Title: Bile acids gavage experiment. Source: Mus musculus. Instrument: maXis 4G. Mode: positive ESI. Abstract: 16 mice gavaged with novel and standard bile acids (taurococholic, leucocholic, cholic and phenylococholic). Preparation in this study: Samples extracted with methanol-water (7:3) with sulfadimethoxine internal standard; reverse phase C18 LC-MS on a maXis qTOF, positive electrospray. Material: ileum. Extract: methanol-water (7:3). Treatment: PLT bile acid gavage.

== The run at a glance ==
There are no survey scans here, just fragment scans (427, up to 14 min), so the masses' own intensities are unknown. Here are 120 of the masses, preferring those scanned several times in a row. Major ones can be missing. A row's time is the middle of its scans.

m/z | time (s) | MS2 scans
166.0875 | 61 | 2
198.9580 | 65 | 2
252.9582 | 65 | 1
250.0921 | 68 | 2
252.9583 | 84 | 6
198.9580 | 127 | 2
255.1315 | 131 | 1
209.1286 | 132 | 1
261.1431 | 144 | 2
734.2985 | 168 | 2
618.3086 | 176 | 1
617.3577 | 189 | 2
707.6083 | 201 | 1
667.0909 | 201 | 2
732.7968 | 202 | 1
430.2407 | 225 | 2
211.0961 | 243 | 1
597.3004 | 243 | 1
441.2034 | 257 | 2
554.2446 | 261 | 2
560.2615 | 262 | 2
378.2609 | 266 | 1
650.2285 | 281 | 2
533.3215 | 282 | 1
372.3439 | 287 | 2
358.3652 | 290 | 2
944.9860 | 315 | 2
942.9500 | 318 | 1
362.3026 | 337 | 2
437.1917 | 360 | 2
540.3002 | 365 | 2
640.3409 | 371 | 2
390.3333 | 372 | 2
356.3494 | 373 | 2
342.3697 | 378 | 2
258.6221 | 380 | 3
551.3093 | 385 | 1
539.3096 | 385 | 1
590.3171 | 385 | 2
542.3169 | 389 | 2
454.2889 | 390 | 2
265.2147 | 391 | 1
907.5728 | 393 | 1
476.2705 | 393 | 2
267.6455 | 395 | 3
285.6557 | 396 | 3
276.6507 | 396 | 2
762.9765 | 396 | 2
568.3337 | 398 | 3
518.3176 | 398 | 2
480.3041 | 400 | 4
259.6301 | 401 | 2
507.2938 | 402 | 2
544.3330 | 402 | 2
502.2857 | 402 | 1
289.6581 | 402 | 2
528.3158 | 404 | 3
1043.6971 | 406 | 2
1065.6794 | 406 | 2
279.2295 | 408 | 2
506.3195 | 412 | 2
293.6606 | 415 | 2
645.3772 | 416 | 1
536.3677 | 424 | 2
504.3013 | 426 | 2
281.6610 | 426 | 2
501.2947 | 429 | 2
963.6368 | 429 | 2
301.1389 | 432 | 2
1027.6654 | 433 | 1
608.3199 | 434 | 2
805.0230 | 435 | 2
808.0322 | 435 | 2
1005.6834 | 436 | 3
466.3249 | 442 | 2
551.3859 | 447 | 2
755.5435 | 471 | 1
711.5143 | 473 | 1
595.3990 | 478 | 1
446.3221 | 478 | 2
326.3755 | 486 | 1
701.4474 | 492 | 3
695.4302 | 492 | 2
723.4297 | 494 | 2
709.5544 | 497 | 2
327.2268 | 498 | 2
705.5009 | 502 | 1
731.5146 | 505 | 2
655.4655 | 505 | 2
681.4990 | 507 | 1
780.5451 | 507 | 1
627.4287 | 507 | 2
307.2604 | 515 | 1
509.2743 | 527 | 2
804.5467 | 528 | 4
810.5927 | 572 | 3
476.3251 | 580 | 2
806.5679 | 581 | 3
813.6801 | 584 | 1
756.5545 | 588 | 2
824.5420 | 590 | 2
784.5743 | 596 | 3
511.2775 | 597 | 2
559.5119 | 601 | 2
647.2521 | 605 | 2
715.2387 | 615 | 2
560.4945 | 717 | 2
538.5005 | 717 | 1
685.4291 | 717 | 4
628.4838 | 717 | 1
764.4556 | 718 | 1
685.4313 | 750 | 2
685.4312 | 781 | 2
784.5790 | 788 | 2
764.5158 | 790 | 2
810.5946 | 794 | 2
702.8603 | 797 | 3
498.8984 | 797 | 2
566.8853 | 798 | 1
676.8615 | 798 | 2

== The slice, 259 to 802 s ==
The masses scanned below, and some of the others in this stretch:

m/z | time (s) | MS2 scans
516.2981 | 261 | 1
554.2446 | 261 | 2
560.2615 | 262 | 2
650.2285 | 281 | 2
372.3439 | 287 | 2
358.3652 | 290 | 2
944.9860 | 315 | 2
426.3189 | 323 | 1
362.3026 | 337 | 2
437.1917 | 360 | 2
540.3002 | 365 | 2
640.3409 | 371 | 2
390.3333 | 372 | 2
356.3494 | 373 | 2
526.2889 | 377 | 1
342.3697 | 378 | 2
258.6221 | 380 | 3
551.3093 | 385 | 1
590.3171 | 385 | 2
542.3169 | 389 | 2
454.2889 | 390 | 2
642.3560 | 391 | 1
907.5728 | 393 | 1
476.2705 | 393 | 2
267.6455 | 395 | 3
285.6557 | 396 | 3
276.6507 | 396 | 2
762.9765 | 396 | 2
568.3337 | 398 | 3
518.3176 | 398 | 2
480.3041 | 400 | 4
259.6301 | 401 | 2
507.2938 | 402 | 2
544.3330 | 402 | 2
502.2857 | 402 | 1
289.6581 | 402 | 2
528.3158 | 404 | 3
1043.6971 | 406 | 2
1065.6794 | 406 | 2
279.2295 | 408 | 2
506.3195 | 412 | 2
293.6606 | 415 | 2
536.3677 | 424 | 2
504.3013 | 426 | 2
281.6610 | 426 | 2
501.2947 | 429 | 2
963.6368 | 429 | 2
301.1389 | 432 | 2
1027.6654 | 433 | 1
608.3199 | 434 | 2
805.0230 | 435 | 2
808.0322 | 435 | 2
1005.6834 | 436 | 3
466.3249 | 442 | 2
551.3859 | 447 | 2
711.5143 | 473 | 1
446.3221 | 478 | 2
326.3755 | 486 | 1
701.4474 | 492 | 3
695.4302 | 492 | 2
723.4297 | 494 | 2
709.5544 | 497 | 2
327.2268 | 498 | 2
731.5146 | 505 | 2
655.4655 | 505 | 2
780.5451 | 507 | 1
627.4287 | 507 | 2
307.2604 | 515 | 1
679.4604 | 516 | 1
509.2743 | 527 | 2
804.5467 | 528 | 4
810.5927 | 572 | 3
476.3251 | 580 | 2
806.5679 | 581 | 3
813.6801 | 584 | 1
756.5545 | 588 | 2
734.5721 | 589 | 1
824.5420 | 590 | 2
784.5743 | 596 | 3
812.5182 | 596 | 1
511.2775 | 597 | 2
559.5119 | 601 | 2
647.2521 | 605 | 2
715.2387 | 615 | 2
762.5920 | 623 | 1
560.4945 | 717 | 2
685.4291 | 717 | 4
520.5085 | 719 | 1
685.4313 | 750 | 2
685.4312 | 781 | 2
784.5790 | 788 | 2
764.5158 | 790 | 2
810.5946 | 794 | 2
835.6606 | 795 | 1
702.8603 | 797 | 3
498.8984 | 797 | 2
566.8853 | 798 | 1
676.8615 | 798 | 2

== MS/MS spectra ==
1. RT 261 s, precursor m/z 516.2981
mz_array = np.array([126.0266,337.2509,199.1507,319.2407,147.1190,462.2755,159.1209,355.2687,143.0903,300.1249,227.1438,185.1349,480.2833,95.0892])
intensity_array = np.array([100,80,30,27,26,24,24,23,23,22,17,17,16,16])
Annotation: The ion is C26H46NO7S+. Class: Steroids and steroid derivatives.
Fragment ions: m/z 355.2687 C21H39O2S+ (loss of C5H7NO5); m/z 337.2509 C24H33O+; m/z 319.2407 C24H31+; m/z 227.1438 C16H19O+; m/z 199.1507 C12H23S+; m/z 185.1349 C11H21S+; m/z 159.1209 C9H19S+; m/z 143.0903 C8H15S+

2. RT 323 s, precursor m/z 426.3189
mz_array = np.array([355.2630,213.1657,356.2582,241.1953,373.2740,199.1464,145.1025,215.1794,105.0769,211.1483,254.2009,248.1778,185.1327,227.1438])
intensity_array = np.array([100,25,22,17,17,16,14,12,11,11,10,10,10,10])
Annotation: The ion is C24H44NO5+. Class: Steroids and steroid derivatives.
Fragment ions: m/z 373.2740 C24H37O3+ (loss of 2 H2O + NH3); m/z 356.2582 C23H34NO2+; m/z 355.2630 C24H35O2+; m/z 248.1778 C16H24O2+•; m/z 227.1438 C16H19O+; m/z 215.1794 C16H23+; m/z 213.1657 C16H21+; m/z 211.1483 C16H19+; m/z 185.1327 C14H17+; m/z 145.1025 C11H13+

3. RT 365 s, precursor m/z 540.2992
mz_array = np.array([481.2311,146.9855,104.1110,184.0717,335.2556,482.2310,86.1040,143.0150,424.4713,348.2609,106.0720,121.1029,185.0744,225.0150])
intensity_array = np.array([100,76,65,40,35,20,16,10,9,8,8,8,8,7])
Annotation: Probably LPC 18:3, C26H48NO7P, as [M+Na]+.
Fragment ions: m/z 482.2310 C22H38NNaO7P+ (loss of C4H10); m/z 481.2311 C23H39NaO7P+ (loss of C3H9N); m/z 335.2556 C19H36NaO3+; m/z 146.9855 C4H4O4P+

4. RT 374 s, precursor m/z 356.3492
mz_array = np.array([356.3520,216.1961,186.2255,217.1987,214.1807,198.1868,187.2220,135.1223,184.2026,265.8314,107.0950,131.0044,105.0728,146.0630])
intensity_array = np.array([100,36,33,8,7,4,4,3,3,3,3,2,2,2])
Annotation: The ion is C22H46NO2+.
Fragment ions: m/z 356.3520 C22H46NO2+ (precursor); m/z 216.1961 C12H26NO2+ (loss of C10H20); m/z 214.1807 C12H24NO2+ (loss of C10H22); m/z 198.1868 C12H24NO+ (loss of C10H22O)

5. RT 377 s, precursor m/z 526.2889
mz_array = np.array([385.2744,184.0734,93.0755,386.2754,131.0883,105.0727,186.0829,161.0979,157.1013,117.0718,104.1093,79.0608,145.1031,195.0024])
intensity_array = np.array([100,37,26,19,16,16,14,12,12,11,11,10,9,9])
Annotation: The ion is C27H45NO7P+. Class: Glycerophospholipids.
Fragment ions: m/z 385.2744 C25H37O3+ (loss of C2H8NO4P); m/z 184.0734 C5H15NO4P+; m/z 157.1013 C12H13+

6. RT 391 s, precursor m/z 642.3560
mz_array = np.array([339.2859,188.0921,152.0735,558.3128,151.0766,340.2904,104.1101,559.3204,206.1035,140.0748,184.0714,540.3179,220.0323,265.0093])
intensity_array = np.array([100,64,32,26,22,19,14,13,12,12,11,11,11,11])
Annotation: No confident formula. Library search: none.

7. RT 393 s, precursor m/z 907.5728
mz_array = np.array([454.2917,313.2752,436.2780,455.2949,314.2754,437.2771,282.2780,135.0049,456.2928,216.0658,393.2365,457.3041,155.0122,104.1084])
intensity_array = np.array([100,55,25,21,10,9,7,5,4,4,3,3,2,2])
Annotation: Tentative composition C42H89N2O14P2+. This scan alone may not settle the call.
Fragment ions: m/z 454.2917 C21H45NO7P+; m/z 282.2780 C18H36NO+; m/z 135.0049 C2H3N2O5+

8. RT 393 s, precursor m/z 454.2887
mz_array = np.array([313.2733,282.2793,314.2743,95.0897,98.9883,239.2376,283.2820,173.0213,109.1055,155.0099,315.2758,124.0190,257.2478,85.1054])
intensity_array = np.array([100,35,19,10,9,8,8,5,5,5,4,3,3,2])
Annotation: Lipid: LPE 16:0 (C21H44NO7P, [M+H]+). The spectrum gives chain length, not branching or attachment site.
Fragment ions: m/z 313.2733 C19H37O3+ (loss of C2H8NO4P); m/z 282.2793 C18H36NO+ (loss of C3H9O6P); m/z 239.2376 C16H31O+; m/z 173.0213 C3H10O6P+; m/z 155.0099 C3H8O5P+

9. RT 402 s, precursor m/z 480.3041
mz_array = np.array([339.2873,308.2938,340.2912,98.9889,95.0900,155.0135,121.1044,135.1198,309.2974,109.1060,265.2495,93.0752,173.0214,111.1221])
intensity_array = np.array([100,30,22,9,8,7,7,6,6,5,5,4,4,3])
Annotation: LPE 18:1, C23H46NO7P, [M+H]+; lysophosphatidylethanolamine by its class-specific fragments. Double-bond position and branching are not determined.
Fragment ions: m/z 339.2873 C21H39O3+ (loss of C2H8NO4P); m/z 308.2938 C20H38NO+ (loss of C3H9O6P)

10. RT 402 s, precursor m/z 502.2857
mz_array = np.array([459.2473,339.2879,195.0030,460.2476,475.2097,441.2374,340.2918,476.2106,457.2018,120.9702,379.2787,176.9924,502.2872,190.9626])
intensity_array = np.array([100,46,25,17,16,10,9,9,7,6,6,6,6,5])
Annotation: Appears at about the same time as scan 9, and together they fit one molecule, C23H46NO7P, as [M+H]+ there and [M+Na]+ here. [M+Na]+ of C23H46NO7P. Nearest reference: LPE 18:1; the fit is partial. Class: lysophosphatidylethanolamine.
Fragment ions: m/z 502.2872 C23H46NNaO7P+ (precursor); m/z 460.2476 C20H40NNaO7P+ (loss of C3H6); m/z 459.2473 C21H41NaO7P+ (loss of C2H5N); m/z 441.2374 C21H39NaO6P+ (loss of C2H7NO); m/z 195.0030 C3H9NaO6P+; m/z 176.9924 C3H7NaO5P+

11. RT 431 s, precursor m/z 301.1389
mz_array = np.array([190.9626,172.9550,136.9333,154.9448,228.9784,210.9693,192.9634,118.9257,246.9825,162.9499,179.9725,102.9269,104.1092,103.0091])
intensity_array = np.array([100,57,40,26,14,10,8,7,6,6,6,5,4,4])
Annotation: The ion is C16H22NaO4+. Another ion of the same compound would help confirm this. Much of the strong signal is not assigned to this ion.

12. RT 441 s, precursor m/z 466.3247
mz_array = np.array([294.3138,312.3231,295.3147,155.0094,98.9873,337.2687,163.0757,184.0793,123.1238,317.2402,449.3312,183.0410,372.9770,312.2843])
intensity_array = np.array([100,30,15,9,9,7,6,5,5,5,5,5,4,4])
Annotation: C23H49NO6P+; most likely C23H48NO6P as [M+H]+. No structure assigned. Class: Glycerophospholipids.
Possible structures for C23H48NO6P [M+H]+ (probability): CCCCCCCCC=CCCCCCCCCNCCOP(=O)(O)OCC(O)CO (in silico) 9%; other 91%
Fragment ions: m/z 294.3138 C20H40N+ (loss of C3H9O6P); m/z 183.0410 C5H12O5P+; m/z 163.0757 C10H11O2+; m/z 155.0094 C3H8O5P+

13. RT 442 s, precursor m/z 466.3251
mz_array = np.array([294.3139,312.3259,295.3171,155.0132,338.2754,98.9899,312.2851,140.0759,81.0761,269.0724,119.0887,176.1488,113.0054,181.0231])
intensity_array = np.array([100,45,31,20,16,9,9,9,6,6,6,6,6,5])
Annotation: The ion is C23H49NO6P+. Class: Glycerophospholipids. This scan alone may not settle the call.
Fragment ions: m/z 312.3259 C20H42NO+ (loss of C3H7O5P); m/z 294.3139 C20H40N+ (loss of C3H9O6P)

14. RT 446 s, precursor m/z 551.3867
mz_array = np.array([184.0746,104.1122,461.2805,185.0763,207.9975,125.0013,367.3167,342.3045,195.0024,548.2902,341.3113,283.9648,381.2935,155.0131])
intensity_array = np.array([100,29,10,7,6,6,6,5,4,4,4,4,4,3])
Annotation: Lipid LPC 20:1 (C28H56NO7P, [M+H]+); chains and positions are not fixed. The selected precursor is its M+1 isotope peak.

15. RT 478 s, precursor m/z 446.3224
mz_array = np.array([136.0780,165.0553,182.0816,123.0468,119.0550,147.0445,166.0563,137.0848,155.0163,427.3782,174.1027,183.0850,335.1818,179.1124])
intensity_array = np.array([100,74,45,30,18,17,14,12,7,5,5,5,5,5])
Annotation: The ion is C27H44NO4+. This scan alone may not settle the call. Much of the strong signal is not assigned to this ion.

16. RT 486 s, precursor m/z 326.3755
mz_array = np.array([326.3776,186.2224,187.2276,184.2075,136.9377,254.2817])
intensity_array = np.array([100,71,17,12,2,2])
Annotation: The ion is C22H48N+. Class: Organonitrogen compounds.
Fragment ions: m/z 326.3776 C22H48N+ (precursor); m/z 186.2224 C12H28N+ (loss of C10H20); m/z 184.2075 C12H26N+ (loss of C10H22)

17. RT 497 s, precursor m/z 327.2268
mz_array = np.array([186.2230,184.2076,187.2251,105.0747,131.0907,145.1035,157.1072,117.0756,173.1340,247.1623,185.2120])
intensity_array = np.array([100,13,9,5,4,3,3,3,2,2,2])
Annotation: Tentative composition C20H32NaO2+. This scan alone may not settle the call.

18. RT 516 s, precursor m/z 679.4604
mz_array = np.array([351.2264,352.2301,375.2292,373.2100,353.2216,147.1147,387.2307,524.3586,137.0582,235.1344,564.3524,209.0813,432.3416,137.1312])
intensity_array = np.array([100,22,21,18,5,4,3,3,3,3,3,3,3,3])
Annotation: Tentative formulas, best first: C37H69NaO7P+ 0.12. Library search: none.

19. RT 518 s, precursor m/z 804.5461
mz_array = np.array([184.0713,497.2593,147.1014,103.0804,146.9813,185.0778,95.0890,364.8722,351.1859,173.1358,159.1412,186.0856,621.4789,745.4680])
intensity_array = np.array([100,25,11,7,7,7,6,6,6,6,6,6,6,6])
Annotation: Tentative composition C46H79NO8P+. This scan alone may not settle the call.

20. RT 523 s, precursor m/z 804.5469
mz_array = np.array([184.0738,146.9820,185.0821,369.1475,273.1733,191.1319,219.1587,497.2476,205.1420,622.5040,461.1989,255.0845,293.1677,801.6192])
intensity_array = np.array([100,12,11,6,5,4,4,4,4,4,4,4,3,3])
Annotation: C46H79NO8P+; most likely C46H78NO8P as [M+H]+. No structure assigned. Class: Glycerophospholipids.
Fragment ions: m/z 219.1587 C11H23O4+; m/z 185.0821 C9H13O4+; m/z 184.0738 C5H15NO4P+

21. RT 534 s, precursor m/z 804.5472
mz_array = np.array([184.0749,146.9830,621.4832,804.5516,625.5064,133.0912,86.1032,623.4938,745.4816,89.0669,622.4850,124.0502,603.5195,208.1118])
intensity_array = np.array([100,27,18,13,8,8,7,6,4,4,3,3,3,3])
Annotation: Probably PC 38:7, C46H78NO8P, as [M+H]+.
Fragment ions: m/z 804.5516 C46H79NO8P+ (precursor); m/z 745.4816 C43H70O8P+ (loss of C3H9N)

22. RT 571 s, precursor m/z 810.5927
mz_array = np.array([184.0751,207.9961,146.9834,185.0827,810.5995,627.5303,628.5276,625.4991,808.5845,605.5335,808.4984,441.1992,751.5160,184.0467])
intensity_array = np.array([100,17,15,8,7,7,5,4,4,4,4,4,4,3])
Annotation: C46H85NO8P+; most likely C46H84NO8P as [M+H]+. No structure assigned. Class: Glycerophospholipids.
Fragment ions: m/z 810.5995 C46H85NO8P+ (precursor); m/z 625.4991 C37H70O5P+ (loss of C9H15NO3); m/z 184.0751 C12H10NO+; m/z 146.9834 C4H4O4P+

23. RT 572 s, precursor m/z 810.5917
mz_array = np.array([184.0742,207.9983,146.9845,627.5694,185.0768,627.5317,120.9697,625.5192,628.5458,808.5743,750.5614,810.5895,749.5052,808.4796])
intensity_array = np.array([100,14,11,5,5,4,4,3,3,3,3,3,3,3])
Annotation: Probably PC 38:4, C46H84NO8P, as [M+H]+.
Fragment ions: m/z 627.5694 C42H75O3+ (loss of C4H10NO5P); m/z 184.0742 C5H15NO4P+; m/z 146.9845 C4H4O4P+

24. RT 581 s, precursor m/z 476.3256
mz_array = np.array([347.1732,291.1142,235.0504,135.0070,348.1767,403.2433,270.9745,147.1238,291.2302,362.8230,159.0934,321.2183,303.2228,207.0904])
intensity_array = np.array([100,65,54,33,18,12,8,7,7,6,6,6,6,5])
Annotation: Tentative composition C28H47NO3P+.

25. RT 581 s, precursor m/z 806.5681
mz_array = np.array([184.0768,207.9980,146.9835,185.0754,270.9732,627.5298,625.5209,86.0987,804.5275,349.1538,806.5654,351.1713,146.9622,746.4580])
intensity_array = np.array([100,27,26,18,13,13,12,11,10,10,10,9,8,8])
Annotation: C46H81NO8P+; most likely C46H80NO8P as [M+H]+. No structure assigned. Class: Glycerophospholipids.
Fragment ions: m/z 806.5654 C46H81NO8P+ (precursor); m/z 351.1713 C19H28O4P+; m/z 184.0768 C12H10NO+; m/z 146.9835 C4H4O4P+

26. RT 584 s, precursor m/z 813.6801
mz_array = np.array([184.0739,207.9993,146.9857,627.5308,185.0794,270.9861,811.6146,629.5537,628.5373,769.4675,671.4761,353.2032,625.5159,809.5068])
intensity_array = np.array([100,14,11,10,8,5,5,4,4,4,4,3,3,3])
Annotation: C47H94N2O6P+; most likely C47H93N2O6P as [M+H]+. No structure assigned. Class: Sphingolipids.
Fragment ions: m/z 207.9993 C5H7NO6P+; m/z 184.0739 C5H15NO4P+; m/z 146.9857 C4H4O4P+

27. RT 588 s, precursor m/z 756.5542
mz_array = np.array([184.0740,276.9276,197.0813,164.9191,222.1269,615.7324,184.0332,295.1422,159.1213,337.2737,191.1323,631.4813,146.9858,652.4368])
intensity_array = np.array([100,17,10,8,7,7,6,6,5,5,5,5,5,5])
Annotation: Probably PC 34:3, C42H78NO8P, as [M+H]+. This scan alone may not settle the call.
Fragment ions: m/z 337.2737 C21H37O3+; m/z 197.0813 C10H13O4+; m/z 184.0740 C5H15NO4P+

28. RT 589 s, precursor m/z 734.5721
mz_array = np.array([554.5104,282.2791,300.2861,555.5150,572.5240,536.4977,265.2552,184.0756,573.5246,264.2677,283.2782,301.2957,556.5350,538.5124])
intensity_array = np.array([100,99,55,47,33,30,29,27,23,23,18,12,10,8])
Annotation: C40H80NO10+; most likely C40H79NO10 as [M+H]+. No structure assigned. Class: Sphingolipids.
Fragment ions: m/z 573.5246 C38H69O3+; m/z 572.5240 C34H70NO5+ (loss of C6H10O5); m/z 556.5350 C34H70NO4+ (loss of C6H10O6); m/z 554.5104 C38H66O2+•; m/z 536.4977 C38H64O+•; m/z 282.2791 C18H36NO+; m/z 264.2677 C18H34N+; m/z 184.0756 C12H10NO+

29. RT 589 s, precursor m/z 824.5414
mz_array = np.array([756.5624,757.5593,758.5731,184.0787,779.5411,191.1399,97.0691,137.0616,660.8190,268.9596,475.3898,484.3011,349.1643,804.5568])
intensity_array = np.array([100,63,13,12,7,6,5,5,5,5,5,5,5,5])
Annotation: Tentative composition C45H79NO10P+. This scan alone may not settle the call.

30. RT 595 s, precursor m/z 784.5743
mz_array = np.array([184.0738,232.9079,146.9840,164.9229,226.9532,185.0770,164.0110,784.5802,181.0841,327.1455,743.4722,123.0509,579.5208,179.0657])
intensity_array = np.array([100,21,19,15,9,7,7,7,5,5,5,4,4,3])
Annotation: Tentatively the lipid PC 36:3 (C44H82NO8P, [M+H]+). This scan alone may not settle the call.
Fragment ions: m/z 784.5802 C44H83NO8P+ (precursor); m/z 184.0738 C5H15NO4P+; m/z 164.0110 C4H7NO4P+; m/z 146.9840 C4H4O4P+

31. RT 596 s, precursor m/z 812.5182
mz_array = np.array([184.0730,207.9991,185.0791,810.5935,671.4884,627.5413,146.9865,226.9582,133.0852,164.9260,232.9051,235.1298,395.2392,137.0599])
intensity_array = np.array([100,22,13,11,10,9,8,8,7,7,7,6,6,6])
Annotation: The ion is C47H75NO8P+. Class: Glycerophospholipids.
Fragment ions: m/z 395.2392 C29H31O+; m/z 184.0730 C5H15NO4P+; m/z 137.0599 C8H9O2+

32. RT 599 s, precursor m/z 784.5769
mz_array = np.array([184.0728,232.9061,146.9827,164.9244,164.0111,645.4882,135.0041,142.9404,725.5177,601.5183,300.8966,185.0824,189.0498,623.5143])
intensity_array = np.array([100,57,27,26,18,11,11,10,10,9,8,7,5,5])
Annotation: Probably PC 36:3, C44H82NO8P, as [M+H]+.

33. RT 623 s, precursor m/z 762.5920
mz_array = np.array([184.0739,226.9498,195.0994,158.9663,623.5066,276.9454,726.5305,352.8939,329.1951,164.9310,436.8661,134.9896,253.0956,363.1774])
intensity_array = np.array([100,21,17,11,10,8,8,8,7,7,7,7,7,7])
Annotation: Level 3: PC 34:0 | C42H84NO8P | [M+H]+. Only the total of carbons and double bonds is known.
Fragment ions: m/z 623.5066 C34H72O7P+ (loss of C8H13NO); m/z 184.0739 C5H15NO4P+

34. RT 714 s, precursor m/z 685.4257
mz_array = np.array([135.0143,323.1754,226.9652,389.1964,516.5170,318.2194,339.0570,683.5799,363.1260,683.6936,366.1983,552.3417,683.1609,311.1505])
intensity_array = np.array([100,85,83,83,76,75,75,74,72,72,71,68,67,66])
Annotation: Tentative composition C42H63NaO4P+. Another ion of the same compound would help confirm this.

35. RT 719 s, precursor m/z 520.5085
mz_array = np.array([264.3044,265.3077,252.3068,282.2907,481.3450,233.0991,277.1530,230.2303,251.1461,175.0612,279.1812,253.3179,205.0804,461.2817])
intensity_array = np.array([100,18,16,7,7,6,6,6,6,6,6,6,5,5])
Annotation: Tentative composition C34H66NO2+. This scan alone may not settle the call. Much of the strong signal is not assigned to this ion.

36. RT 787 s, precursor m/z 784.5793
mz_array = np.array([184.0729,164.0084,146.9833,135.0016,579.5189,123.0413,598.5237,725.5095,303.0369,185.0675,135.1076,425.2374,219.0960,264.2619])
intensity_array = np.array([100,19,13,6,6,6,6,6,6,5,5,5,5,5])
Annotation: Probably PC 36:3, C44H82NO8P, as [M+H]+.
Fragment ions: m/z 725.5095 C41H74O8P+ (loss of C3H9N); m/z 598.5237 C39H68NO3+; m/z 184.0729 C5H15NO4P+; m/z 146.9833 C4H4O4P+

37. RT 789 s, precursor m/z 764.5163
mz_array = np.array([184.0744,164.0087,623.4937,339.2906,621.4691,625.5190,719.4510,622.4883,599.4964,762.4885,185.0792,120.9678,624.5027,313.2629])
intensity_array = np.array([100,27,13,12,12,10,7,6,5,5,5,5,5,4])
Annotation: Tentative composition C43H75NO8P+. Class: Glycerophospholipids.
Fragment ions: m/z 625.5190 C41H69O4+ (loss of C2H6NO4P); m/z 624.5027 C40H66NO4+ (loss of C3H9O4P); m/z 339.2906 C21H39O3+; m/z 184.0744 C5H15NO4P+; m/z 120.9678 C2H2O4P+

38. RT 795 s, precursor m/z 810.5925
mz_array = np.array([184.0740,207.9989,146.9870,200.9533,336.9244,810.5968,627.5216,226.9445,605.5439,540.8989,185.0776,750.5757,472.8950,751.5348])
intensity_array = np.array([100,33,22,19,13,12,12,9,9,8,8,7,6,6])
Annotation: Probably PC 38:4, C46H84NO8P, as [M+H]+.
Fragment ions: m/z 810.5968 C46H85NO8P+ (precursor); m/z 750.5757 C44H81NO6P+ (loss of C2H4O2); m/z 184.0740 C5H15NO4P+

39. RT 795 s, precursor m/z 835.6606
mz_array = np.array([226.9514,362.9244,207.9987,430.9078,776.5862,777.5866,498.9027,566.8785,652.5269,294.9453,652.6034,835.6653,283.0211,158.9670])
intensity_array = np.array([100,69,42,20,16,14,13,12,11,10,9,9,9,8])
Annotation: Tentative composition C47H93N2NaO6P+. Much of the strong signal is not assigned to this ion.

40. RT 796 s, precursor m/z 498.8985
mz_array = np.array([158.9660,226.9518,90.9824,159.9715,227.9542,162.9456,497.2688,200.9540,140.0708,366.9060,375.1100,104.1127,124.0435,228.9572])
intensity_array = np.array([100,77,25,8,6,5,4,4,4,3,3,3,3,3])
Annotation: Reads as salt cluster ion.

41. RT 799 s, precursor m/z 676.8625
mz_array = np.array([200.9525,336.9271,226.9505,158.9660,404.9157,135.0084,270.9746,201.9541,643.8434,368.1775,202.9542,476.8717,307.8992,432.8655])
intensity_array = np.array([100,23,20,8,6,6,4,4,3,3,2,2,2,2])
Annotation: Reads as inorganic or metal-containing ion.

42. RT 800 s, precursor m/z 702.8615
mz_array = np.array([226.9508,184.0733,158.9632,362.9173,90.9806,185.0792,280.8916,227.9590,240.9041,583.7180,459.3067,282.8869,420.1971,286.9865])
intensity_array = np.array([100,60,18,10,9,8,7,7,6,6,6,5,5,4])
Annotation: Reads as salt cluster ion. This scan alone may not settle the call.

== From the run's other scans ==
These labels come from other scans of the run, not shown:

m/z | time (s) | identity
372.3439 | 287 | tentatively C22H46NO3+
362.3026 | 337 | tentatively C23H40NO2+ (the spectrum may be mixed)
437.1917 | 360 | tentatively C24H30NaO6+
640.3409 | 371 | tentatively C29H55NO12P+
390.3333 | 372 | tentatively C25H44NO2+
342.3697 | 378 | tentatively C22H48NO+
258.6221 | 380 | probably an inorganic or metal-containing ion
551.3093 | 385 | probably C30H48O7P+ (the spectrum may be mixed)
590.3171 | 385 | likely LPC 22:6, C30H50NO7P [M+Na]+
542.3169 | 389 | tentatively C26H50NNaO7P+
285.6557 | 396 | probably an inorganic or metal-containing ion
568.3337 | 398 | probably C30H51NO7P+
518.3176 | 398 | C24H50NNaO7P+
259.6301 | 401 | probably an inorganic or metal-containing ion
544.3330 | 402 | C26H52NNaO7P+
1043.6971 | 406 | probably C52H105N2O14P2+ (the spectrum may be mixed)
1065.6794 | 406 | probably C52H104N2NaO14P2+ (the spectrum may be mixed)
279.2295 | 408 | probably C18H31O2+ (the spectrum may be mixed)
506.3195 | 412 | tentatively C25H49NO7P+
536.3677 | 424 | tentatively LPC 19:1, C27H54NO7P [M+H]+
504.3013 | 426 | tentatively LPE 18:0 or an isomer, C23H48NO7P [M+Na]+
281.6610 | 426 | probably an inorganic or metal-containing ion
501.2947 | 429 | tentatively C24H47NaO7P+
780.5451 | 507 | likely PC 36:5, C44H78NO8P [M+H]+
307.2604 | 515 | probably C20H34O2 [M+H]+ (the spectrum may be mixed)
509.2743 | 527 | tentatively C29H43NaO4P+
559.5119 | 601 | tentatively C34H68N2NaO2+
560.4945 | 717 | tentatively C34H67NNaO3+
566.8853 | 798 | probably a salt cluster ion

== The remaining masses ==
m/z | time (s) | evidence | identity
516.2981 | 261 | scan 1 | C26H46NO7S+
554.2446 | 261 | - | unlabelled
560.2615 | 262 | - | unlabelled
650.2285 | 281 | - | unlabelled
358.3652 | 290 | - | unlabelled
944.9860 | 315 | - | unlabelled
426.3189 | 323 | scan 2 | C24H44NO5+
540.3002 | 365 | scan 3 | likely LPC 18:3, C26H48NO7P [M+Na]+
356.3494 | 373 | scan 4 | C22H46NO2+
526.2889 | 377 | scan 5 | C27H45NO7P+
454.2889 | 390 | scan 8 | LPE 16:0, C21H44NO7P [M+H]+
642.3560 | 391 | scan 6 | unlabelled
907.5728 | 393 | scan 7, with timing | probably [2M+H]+ of the molecule that gives 454.2889 (LPE 16:0)
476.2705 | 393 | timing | probably [M+Na]+ of the molecule that gives 454.2889 (LPE 16:0)
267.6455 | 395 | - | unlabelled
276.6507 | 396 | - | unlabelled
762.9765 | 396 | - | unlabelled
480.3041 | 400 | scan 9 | LPE 18:1, C23H46NO7P [M+H]+
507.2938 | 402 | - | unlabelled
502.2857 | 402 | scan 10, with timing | probably [M+Na]+ of the molecule that gives 480.3041 (LPE 18:1)
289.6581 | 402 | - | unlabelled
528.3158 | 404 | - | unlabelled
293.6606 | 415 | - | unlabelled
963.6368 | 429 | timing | probably [2M+H]+ of the molecule that gives 504.3013 (tentatively LPE 18:0 or an isomer)
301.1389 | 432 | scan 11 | probably C16H22NaO4+ (the spectrum may be mixed)
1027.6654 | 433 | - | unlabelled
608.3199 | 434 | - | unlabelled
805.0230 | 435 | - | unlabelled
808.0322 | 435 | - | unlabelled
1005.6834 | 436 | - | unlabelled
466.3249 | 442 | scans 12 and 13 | probably C23H48NO6P [M+H]+
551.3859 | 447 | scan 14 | perhaps an isotope peak of C28H57NO7P+
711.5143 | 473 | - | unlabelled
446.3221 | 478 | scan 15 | probably C27H44NO4+ (the spectrum may be mixed)
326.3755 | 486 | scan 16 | C22H48N+
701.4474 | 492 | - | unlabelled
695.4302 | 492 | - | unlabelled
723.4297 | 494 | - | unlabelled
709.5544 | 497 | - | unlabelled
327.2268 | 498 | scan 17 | tentatively C20H32NaO2+
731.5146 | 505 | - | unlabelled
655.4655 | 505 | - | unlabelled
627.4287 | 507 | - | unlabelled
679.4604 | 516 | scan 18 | unlabelled
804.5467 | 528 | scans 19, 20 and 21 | likely PC 38:7, C46H78NO8P [M+H]+
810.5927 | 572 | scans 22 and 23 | likely PC 38:4, C46H84NO8P [M+H]+
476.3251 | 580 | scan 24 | tentatively C28H47NO3P+
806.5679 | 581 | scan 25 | probably C46H80NO8P [M+H]+
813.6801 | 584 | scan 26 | probably C47H93N2O6P [M+H]+
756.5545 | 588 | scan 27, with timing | likely PC 34:3, C42H78NO8P [M+H]+, though it may just be [M+Na]+ of the molecule that gives 734.5721 (C40H79NO10)
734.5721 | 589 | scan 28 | probably C40H79NO10 [M+H]+
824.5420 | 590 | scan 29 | tentatively C45H79NO10P+
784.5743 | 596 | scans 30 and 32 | likely PC 36:3, C44H82NO8P [M+H]+
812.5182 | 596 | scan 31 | C47H75NO8P+
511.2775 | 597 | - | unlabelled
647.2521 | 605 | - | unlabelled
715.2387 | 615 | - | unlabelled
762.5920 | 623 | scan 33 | PC 34:0, C42H84NO8P [M+H]+
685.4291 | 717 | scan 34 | tentatively C42H63NaO4P+
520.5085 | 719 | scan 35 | tentatively C34H66NO2+ (the spectrum may be mixed)
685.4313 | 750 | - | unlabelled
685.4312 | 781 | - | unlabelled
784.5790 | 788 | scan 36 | likely PC 36:3, C44H82NO8P [M+H]+
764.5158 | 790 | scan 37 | tentatively C43H75NO8P+
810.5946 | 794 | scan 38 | likely PC 38:4, C46H84NO8P [M+H]+
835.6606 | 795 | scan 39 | tentatively C47H93N2NaO6P+ (the spectrum may be mixed)
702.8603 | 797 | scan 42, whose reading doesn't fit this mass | unlabelled
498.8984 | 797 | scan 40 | probably a salt cluster ion
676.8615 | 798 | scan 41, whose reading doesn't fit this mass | unlabelled

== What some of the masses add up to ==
- At 390 s, 3 masses probably come from one molecule, LPE 16:0 (C21H44NO7P): 454.2889 [M+H]+, 476.2705 [M+Na]+ and 907.5728 [2M+H]+.
- At 400 s, 2 masses probably come from one molecule, LPE 18:1 (C23H46NO7P): 480.3041 [M+H]+ and 502.2857 [M+Na]+.
- At 426 s, 2 masses probably come from one molecule, tentatively LPE 18:0 or an isomer (C23H48NO7P): 504.3013 [M+Na]+ and 963.6368 [2M+H]+.